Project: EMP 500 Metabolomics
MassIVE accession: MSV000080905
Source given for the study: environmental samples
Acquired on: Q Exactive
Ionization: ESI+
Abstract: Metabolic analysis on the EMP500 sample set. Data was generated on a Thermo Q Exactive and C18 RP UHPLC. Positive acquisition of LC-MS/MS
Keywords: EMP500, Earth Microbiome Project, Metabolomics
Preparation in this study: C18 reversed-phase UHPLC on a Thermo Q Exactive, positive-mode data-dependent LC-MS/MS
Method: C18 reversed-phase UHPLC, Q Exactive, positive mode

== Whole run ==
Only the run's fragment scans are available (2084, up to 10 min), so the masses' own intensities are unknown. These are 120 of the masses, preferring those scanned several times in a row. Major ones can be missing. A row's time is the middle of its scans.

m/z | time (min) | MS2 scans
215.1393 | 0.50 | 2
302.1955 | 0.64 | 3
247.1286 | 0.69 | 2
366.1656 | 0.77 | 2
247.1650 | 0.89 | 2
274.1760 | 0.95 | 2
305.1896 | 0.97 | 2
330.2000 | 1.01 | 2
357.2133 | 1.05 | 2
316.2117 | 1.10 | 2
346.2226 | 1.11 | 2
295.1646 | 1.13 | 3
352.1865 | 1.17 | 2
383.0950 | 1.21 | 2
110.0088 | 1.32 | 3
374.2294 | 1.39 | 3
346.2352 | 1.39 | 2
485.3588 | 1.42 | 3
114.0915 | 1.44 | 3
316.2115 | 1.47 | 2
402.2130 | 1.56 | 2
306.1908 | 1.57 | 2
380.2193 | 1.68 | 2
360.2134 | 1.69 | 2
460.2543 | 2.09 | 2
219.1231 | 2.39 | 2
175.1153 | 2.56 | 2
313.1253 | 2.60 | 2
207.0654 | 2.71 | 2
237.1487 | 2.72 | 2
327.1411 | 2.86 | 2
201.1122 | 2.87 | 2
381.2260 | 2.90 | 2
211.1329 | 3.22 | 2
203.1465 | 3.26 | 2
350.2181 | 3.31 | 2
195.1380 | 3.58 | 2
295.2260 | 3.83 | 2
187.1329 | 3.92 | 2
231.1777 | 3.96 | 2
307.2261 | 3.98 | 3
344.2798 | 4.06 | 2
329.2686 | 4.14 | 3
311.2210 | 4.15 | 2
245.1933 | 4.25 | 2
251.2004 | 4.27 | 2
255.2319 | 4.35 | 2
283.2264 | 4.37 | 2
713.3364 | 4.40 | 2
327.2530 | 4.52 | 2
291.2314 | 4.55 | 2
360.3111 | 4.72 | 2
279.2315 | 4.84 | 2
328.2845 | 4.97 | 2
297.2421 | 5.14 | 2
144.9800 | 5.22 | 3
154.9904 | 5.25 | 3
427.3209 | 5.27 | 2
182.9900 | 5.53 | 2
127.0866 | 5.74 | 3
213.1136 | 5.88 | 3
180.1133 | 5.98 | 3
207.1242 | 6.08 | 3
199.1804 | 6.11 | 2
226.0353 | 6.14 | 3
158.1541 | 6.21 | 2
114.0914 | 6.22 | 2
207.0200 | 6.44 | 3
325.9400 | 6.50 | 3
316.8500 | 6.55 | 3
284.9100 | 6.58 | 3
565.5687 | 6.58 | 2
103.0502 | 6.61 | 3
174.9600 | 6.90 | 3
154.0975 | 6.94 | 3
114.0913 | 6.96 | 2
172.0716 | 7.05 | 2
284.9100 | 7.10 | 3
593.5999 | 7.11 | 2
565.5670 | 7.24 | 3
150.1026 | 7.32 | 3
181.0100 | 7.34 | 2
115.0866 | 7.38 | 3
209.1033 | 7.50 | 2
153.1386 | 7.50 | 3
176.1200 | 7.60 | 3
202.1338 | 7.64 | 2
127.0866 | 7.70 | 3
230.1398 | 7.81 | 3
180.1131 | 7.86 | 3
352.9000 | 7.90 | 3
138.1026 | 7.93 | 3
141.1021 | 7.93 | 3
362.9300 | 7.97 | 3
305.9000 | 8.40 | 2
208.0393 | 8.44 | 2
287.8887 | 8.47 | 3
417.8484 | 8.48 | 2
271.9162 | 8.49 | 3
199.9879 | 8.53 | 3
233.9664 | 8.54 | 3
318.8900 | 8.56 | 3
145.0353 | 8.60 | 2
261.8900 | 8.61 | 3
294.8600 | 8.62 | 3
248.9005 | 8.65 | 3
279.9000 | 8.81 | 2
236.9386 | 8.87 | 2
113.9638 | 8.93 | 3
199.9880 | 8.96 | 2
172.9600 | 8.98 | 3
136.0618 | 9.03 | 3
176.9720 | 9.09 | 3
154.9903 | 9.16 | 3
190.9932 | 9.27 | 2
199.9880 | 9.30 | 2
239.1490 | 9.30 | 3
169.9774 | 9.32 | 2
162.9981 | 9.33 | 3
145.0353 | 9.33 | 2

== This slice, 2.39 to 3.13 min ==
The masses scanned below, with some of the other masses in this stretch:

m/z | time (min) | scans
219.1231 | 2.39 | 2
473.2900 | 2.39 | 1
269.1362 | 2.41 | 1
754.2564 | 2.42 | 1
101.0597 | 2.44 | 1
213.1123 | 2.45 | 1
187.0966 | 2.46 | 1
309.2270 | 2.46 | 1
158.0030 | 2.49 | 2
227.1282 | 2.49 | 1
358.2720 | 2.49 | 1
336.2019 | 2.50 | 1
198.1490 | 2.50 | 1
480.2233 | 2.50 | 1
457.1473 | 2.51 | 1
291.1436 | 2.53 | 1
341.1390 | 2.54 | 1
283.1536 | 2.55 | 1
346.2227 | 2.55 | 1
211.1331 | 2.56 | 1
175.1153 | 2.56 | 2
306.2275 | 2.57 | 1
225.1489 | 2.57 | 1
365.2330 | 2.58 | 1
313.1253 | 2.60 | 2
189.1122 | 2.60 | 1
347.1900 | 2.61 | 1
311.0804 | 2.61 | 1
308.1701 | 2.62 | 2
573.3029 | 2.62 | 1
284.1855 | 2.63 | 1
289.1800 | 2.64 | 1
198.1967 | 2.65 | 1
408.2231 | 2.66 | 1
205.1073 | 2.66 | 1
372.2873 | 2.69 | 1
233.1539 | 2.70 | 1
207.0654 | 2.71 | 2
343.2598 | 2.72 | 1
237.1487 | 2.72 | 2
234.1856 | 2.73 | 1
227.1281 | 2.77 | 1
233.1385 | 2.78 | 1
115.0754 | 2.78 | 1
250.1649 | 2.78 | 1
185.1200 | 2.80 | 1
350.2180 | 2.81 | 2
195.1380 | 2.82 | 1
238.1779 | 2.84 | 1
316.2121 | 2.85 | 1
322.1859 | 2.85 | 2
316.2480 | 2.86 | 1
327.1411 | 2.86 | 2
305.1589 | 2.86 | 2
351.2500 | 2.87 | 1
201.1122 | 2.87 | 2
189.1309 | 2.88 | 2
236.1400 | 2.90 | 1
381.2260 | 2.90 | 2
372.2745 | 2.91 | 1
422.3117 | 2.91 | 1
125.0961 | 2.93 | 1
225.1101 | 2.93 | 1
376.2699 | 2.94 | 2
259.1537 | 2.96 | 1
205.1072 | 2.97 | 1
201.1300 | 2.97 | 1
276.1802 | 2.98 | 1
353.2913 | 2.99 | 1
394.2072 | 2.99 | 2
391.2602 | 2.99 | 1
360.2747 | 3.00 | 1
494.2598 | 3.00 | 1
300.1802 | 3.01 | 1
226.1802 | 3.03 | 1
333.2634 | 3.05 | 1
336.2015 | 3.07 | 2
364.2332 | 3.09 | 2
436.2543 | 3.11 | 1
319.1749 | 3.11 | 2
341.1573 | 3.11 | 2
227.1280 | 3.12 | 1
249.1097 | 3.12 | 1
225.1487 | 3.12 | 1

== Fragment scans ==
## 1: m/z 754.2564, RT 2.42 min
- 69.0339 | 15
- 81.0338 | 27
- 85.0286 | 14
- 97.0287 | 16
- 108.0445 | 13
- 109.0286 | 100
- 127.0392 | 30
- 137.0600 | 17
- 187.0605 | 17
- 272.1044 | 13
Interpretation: Fragment formulas: 187.0605 C8H11O5+, 137.0600 C8H9O2+, 127.0392 C6H7O3+, 109.0286 C6H5O2+, 97.0287 C5H5O2+, 81.0338 C5H5O+. Likely formula C34H40O18 ([M+NH4]+, ion C34H44NO18+). Likely class: Lignan glycosides.

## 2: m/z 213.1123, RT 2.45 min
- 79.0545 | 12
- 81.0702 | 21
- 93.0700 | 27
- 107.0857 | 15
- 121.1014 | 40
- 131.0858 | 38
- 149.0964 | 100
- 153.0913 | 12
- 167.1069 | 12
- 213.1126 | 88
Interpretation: Fragments: 149.0964 C10H13O+, 121.1014 C9H13+. Ion formula C11H17O4+; adduct and structure open. May be an in-source fragment.

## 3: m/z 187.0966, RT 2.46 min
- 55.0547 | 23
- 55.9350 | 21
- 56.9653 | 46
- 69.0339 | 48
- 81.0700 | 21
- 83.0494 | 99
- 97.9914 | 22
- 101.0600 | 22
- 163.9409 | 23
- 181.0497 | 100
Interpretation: Neutral losses: C5H8O4 to 55.0547. Ion formula C9H15O4+; adduct and structure open. This scan alone may not settle the call. Some main peaks are unassigned, so the spectrum may be mixed.

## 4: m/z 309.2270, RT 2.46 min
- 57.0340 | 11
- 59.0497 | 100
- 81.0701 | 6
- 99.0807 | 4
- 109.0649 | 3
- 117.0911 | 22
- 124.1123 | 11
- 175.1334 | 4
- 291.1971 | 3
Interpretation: Likely formula C15H32O6 ([M+H]+, ion C15H33O6+). Likely class: Organooxygen compounds.
Candidates for C15H32O6 [M+H]+, with the chance of each:
- PPG (5), CC(O)COC(C)COC(C)COC(C)COC(C)CO 28%
- CC(O)COCC(C)OC(C)COCC(C)OC(C)CO 8%
- CC(O)COC(C)COCC(C)OCC(C)OCC(C)O 4%
- OCCCOCCCOCCCOCCCOCCCO 3%
- something else 57%

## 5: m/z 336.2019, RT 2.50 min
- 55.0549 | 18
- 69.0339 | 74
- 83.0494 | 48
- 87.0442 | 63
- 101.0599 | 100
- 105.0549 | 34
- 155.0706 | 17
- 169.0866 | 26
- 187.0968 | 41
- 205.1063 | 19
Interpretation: Likely formula C15H26O7 ([M+NH4]+, ion C15H30NO7+).

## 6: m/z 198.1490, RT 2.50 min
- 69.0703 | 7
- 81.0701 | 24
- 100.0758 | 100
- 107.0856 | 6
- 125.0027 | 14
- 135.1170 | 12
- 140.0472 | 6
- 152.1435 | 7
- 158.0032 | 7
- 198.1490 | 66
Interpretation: Ion formula C11H20NO2+; adduct and structure open.

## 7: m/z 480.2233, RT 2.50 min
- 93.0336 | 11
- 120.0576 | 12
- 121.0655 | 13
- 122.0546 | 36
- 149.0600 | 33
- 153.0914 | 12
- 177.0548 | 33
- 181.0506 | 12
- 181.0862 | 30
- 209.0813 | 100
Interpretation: Fragment formulas: 209.0813 C11H13O4+, 181.0862 C10H13O3+, 181.0506 C9H9O4+, 177.0548 C10H9O3+, 149.0600 C9H9O2+, 121.0655 C8H9O+. Likely formula C24H30O9 ([M+NH4]+, ion C24H34NO9+).

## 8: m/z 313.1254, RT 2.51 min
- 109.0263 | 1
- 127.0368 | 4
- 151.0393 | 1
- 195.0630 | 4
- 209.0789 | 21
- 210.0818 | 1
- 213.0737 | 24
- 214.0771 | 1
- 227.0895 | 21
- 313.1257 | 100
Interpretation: Likely formula C13H22O7 ([M+Na]+, ion C13H22NaO7+).
Candidates for C13H22O7 [M+Na]+, with the chance of each:
- COC(=O)CC(C)OC(=O)CC(C)OC(=O)CC(C)O 13%
- something else 87%

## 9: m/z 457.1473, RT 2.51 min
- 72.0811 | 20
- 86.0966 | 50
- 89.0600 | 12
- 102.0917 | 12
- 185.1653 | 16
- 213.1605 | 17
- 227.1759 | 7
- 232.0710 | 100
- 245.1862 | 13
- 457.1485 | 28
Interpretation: Small ions: 89.0600 C4H9O2+, 86.0966 C5H12N+, 72.0811 C4H10N+. Possible markers: 86.0966 (leucine or isoleucine immonium). No confident formula. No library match.

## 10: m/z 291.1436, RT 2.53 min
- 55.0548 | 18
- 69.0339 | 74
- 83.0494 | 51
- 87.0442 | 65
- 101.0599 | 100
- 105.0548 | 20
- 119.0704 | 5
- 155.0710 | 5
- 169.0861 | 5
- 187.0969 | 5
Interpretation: Elutes with scan 8, and together they fit one molecule, C13H22O7, as [M+Na]+ there and [M+H]+ here. That would make the ion C13H23O7+.

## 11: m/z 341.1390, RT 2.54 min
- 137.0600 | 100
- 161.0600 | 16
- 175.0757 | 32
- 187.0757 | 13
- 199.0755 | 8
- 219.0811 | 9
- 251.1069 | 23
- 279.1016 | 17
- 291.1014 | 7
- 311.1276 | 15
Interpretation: Ion formula C20H21O5+; adduct and structure open.

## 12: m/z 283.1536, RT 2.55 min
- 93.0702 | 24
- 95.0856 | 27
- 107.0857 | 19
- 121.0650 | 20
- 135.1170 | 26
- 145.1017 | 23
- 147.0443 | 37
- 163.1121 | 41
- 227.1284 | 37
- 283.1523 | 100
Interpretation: Fragments: 227.1284 C12H19O4+, 163.1121 C11H15O+, 147.0443 C9H7O2+, 95.0856 C7H11+. Ion formula C15H23O5+; adduct and structure open.

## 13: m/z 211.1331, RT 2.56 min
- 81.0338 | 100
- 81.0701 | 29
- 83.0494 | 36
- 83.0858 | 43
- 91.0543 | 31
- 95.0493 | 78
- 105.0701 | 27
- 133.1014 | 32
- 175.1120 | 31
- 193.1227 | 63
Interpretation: Ion formula C12H19O3+; adduct and structure open.

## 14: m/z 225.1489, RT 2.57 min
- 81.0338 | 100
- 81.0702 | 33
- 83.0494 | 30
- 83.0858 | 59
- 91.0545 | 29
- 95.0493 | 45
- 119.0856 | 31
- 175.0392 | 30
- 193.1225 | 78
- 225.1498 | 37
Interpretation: Peaks explained: 193.1225 C12H17O2+, 83.0858 C6H11+, 81.0338 C5H5O+. Likely formula C13H20O3 ([M+H]+, ion C13H21O3+).
Candidates for C13H20O3 [M+H]+, with the chance of each:
- methyl 8-(furan-2-yl)octanoate, COC(=O)CCCCCCCc1ccco1 18%
- something else 82%

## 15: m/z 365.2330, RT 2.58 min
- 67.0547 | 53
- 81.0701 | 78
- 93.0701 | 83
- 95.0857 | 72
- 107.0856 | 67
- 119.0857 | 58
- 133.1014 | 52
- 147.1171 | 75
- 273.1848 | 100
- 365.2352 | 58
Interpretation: C21H33O5+ fits the precursor's mass; [M+H]+ of C21H32O5. Structure not assigned.

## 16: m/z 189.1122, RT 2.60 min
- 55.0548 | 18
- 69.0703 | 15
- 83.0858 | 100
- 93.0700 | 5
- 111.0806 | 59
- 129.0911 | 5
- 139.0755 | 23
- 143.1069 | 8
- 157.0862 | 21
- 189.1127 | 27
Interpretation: Assigned product ions: 157.0862 C8H13O3+, 139.0755 C8H11O2+, 111.0806 C7H11O+, 83.0858 C6H11+. Ion formula C9H17O4+; adduct and structure open.

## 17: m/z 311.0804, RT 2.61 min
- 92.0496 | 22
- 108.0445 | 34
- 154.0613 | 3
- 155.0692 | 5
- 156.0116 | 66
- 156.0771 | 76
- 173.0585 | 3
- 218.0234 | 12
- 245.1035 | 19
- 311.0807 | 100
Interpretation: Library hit: Sulfadimethoxine; C12H14N4O4S; [M+H]+; COc1cc(NS(=O)(=O)c2ccc(N)cc2)nc(OC)n1. The isomer Sulfadoxine (COc1ncnc(NS(=O)(=O)c2ccc(N)cc2)c1OC) fits about as well. Class: Benzenoids > Benzene and substituted derivatives.

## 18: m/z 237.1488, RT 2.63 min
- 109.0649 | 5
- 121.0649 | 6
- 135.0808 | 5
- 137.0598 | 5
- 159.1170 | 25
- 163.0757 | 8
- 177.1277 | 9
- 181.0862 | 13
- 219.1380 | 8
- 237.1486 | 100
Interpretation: Likely formula C14H20O3 ([M+H]+, ion C14H21O3+).

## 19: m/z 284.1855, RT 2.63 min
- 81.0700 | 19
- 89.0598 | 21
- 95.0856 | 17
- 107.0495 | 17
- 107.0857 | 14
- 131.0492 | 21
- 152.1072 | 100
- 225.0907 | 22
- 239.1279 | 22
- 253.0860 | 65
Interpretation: Ion formula C15H26NO4+; adduct and structure open.

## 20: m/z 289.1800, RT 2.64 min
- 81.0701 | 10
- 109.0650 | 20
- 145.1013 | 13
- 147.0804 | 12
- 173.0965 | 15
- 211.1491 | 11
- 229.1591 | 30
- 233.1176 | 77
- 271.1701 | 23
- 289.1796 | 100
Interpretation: Ion formula C18H25O3+; adduct and structure open.

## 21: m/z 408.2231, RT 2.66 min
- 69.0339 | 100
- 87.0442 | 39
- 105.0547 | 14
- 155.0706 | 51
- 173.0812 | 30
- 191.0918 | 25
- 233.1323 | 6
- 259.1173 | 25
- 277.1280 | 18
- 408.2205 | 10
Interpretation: Fragments: 173.0812 C8H13O4+, 155.0706 C8H11O3+, 87.0442 C4H7O2+, 69.0339 C4H5O+. Likely formula C18H30O9 ([M+NH4]+, ion C18H34NO9+). Likely class: Carboxylic acids and derivatives.
Candidates for C18H30O9 [M+NH4]+, with the chance of each:
- CCOC(=O)CC(C)OC(=O)CC(C)OC(=O)CC(C)OC(=O)CC(C)O (in silico) 21%
- something else 79%

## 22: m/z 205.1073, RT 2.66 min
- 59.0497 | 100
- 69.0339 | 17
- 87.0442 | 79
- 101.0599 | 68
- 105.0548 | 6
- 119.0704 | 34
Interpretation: Likely formula C9H16O5 ([M+H]+, ion C9H17O5+).
Candidates for C9H16O5 [M+H]+, with the chance of each:
- [(2R)-4-methoxy-4-oxobutan-2-yl] (3R)-3-hydroxybutanoate, COC(=O)CC(C)OC(=O)CC(C)O (in silico) 11%
- something else 89%

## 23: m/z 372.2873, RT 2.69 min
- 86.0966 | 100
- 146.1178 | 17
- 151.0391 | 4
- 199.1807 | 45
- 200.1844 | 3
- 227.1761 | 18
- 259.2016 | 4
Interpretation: Likely formula C19H37N3O4 ([M+H]+, ion C19H38N3O4+).

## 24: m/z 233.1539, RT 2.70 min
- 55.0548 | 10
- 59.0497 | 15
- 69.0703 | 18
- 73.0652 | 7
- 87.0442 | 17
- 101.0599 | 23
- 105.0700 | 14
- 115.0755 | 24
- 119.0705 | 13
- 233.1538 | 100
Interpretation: Ion formula C15H21O2+; adduct and structure open. May be an in-source fragment.

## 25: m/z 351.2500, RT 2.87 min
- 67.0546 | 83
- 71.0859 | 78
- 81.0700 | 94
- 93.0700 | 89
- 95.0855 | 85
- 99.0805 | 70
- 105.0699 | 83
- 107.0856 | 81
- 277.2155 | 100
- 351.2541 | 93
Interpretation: Assigned product ions: 277.2155 C18H29O2+, 105.0699 C8H9+, 95.0855 C7H11+, 93.0700 C7H9+, 81.0700 C6H9+, 67.0546 C5H7+. A weak lead: MG 18:3;O, C21H36O5, [M+H-H2O]+.

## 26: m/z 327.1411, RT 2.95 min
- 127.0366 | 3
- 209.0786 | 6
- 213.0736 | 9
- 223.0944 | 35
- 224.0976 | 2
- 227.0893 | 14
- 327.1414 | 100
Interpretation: Fragment formulas: 227.0893 C9H16NaO5+, 223.0944 C10H16NaO4+, 213.0736 C8H14NaO5+, 209.0786 C9H14NaO4+, 127.0366 C4H8NaO3+. Likely formula C14H24O7 ([M+Na]+, ion C14H24NaO7+).
Candidates for C14H24O7 [M+Na]+, with the chance of each:
- CCOC(=O)CC(C)OC(=O)CC(C)OC(=O)CC(C)O 23%
- 6-[4-(4-hydroxybutanoyloxy)butanoyloxy]hexanoic acid, O=C(O)CCCCCOC(=O)CCCOC(=O)CCCO 3%
- something else 74%

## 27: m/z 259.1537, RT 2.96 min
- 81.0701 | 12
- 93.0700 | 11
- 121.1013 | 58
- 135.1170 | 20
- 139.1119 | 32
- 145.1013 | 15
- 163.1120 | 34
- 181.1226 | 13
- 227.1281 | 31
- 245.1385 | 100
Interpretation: Fragments: 245.1385 C12H21O5+, 121.1013 C9H13+. Likely formula C13H22O5 ([M+H]+, ion C13H23O5+).

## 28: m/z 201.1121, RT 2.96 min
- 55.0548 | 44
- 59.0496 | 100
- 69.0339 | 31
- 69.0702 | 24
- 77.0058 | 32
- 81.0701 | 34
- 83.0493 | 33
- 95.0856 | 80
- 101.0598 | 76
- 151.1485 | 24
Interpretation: Ion formula C10H17O4+; adduct and structure open.

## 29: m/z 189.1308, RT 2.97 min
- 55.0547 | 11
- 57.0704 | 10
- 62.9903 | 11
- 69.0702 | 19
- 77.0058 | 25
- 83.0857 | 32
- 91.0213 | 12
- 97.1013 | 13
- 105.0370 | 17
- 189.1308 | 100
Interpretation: Peaks explained: 105.0370 C4H9OS+, 97.1013 C7H13+, 91.0213 C3H7OS+, 83.0857 C6H11+, 77.0058 C2H5OS+, 69.0702 C5H9+. Likely formula C10H20OS ([M+H]+, ion C10H21OS+).

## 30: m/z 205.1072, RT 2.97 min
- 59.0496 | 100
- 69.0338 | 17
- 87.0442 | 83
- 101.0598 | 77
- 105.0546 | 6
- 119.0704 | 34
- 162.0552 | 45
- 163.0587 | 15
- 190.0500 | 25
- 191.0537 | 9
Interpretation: Likely formula C9H16O5 ([M+H]+, ion C9H17O5+).
Candidates for C9H16O5 [M+H]+, with the chance of each:
- [(2R)-4-methoxy-4-oxobutan-2-yl] (3R)-3-hydroxybutanoate, COC(=O)CC(C)OC(=O)CC(C)O (in silico) 11%
- something else 89%

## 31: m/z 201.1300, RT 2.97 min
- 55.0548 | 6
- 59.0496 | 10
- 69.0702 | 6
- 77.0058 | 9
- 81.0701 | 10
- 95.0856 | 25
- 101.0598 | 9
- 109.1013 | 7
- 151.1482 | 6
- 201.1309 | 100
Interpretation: Fragment formulas: 95.0856 C7H11+, 81.0701 C6H9+. Ion formula C11H21OS+; adduct and structure open.

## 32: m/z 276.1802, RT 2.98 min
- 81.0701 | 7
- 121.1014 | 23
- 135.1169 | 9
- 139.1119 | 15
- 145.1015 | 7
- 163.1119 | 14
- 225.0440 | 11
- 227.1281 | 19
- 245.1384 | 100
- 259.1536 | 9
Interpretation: Comes out with scan 27, and together they fit one molecule, C13H22O5, as [M+H]+ there and [M+NH4]+ here. The ion is then C13H26NO5+.

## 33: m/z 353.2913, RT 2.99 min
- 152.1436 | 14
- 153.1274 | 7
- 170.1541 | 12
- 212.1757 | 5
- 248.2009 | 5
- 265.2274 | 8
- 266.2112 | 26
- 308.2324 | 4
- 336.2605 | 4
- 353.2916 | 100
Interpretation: Ion formula C19H37N4O2+; adduct and structure open. Likely class: Carboxylic acids and derivatives.

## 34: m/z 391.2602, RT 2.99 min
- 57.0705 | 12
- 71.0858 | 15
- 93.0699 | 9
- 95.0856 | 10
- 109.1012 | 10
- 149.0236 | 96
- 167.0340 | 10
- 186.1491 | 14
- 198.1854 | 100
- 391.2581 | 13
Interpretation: Small ions: 109.1012 C8H13+, 95.0856 C7H11+, 93.0699 C7H9+, 71.0858 C5H11+, 57.0705 C4H9+. Tentative formulas, best first: C22H35N2O4+ 0.20. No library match.

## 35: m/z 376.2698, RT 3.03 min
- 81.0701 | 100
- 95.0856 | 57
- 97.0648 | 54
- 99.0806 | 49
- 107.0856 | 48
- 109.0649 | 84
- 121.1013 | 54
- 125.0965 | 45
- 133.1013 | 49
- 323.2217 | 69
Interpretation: Peaks explained: 323.2217 C19H31O4+, 109.0649 C7H9O+, 95.0856 C7H11+, 81.0701 C6H9+. Likely formula C19H34O6 ([M+NH4]+, ion C19H38NO6+).

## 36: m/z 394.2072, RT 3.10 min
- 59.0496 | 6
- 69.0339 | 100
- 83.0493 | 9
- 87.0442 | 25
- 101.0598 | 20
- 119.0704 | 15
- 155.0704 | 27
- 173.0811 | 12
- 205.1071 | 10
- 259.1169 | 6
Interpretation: Fragments: 155.0704 C8H11O3+, 101.0598 C5H9O2+, 87.0442 C4H7O2+, 69.0339 C4H5O+. Likely formula C17H28O9 ([M+NH4]+, ion C17H32NO9+). Likely class: Carboxylic acids and derivatives.
Candidates for C17H28O9 [M+NH4]+, with the chance of each:
- COC(=O)CC(C)OC(=O)CC(C)OC(=O)CC(C)OC(=O)CC(C)O (in silico) 18%
- something else 82%

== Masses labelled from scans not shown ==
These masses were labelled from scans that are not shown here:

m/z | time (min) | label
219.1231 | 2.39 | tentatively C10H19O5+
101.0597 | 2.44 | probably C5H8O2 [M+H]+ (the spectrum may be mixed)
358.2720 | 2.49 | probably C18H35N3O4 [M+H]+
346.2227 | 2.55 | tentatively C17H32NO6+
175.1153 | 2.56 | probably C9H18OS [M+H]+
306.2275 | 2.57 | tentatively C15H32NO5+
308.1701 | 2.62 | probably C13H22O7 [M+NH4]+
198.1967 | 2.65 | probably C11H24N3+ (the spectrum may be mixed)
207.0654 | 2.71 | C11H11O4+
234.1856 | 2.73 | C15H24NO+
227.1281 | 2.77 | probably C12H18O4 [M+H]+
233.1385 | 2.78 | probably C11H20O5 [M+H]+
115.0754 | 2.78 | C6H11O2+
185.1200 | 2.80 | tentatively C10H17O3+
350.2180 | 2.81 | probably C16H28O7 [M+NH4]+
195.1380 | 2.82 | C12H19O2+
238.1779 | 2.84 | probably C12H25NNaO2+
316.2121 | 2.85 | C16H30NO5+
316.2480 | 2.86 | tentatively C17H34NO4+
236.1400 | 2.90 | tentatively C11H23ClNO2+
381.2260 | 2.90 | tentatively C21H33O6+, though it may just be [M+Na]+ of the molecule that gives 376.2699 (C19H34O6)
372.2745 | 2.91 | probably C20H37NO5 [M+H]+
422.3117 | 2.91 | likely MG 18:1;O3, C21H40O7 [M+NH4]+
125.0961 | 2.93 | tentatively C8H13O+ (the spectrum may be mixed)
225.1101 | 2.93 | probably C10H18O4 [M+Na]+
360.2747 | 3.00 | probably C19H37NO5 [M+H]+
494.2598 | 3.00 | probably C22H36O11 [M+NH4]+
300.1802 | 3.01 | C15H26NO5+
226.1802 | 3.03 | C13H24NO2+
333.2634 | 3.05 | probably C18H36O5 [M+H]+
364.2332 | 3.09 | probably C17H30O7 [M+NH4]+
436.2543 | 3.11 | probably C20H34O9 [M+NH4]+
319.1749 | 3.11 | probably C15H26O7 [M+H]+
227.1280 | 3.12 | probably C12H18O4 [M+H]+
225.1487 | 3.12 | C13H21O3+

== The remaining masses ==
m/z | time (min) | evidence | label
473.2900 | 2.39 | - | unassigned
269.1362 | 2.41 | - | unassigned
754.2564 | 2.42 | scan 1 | probably C34H40O18 [M+NH4]+
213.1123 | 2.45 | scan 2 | C11H17O4+
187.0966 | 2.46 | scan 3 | probably C9H15O4+ (the spectrum may be mixed)
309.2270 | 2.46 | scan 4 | probably C15H32O6 [M+H]+
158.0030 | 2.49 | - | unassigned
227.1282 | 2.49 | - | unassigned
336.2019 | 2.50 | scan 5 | probably C15H26O7 [M+NH4]+
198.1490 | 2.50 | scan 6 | C11H20NO2+
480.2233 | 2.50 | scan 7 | probably C24H30O9 [M+NH4]+
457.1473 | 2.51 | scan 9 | unassigned
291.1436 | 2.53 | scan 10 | probably C13H22O7 [M+H]+
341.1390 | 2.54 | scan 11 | C20H21O5+
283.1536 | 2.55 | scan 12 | C15H23O5+
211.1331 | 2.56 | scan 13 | C12H19O3+
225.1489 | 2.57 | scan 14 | probably C13H20O3 [M+H]+
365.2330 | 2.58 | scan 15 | probably C21H32O5 [M+H]+
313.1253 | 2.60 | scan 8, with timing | probably [M+Na]+ of the molecule that gives 291.1436 (C13H22O7)
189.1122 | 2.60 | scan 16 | C9H17O4+
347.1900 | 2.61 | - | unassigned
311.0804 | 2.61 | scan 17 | putatively Sulfadimethoxine or an isomer, C12H14N4O4S [M+H]+, often an added standard
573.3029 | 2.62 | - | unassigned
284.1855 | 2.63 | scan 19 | C15H26NO4+
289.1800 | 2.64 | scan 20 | C18H25O3+
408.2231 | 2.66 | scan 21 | probably C18H30O9 [M+NH4]+
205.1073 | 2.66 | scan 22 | probably C9H16O5 [M+H]+
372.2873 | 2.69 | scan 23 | probably C19H37N3O4 [M+H]+
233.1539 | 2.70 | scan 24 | C15H21O2+
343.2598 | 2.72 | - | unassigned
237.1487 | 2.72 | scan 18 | probably C14H20O3 [M+H]+
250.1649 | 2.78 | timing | probably [M+NH4]+ of the molecule that gives 233.1385 (C11H20O5)
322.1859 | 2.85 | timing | probably [M+NH4]+ of the molecule that gives 327.1411 (C14H24O7)
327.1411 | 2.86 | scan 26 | probably C14H24O7 [M+Na]+
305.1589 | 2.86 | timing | probably [M+H]+ of the molecule that gives 327.1411 (C14H24O7)
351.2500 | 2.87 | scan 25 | tentatively MG 18:3;O, C21H36O5 [M+H-H2O]+
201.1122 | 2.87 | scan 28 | C10H17O4+
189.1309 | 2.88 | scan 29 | probably C10H20OS [M+H]+
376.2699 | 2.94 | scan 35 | probably C19H34O6 [M+NH4]+
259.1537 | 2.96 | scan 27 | probably C13H22O5 [M+H]+
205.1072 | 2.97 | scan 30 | probably C9H16O5 [M+H]+
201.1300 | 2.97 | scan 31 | C11H21OS+
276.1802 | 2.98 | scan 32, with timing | probably [M+NH4]+ of the molecule that gives 259.1537 (C13H22O5)
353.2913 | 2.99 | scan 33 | C19H37N4O2+
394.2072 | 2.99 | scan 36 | probably C17H28O9 [M+NH4]+
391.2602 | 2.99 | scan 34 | unassigned
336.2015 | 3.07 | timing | probably [M+NH4]+ of the molecule that gives 319.1749 (C15H26O7)
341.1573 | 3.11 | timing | probably [M+Na]+ of the molecule that gives 319.1749 (C15H26O7)
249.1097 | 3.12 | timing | probably [M+Na]+ of the molecule that gives 227.1280 (C12H18O4)

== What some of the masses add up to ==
- At 2.53 min, 2 masses probably come from one molecule, C13H22O7: 291.1436 [M+H]+ and 313.1253 [M+Na]+.
- At 2.78 min, 2 masses probably come from one molecule, C11H20O5: 233.1385 [M+H]+ and 250.1649 [M+NH4]+.
- At 2.86 min, 3 masses probably come from one molecule, C14H24O7: 327.1411 [M+Na]+, 305.1589 [M+H]+ and 322.1859 [M+NH4]+.
- At 2.96 min, 2 masses probably come from one molecule, C13H22O5: 259.1537 [M+H]+ and 276.1802 [M+NH4]+.
- At 3.11 min, 3 masses probably come from one molecule, C15H26O7: 319.1749 [M+H]+, 341.1573 [M+Na]+ and 336.2015 [M+NH4]+.
- At 3.12 min, 2 masses probably come from one molecule, C12H18O4: 227.1280 [M+H]+ and 249.1097 [M+Na]+.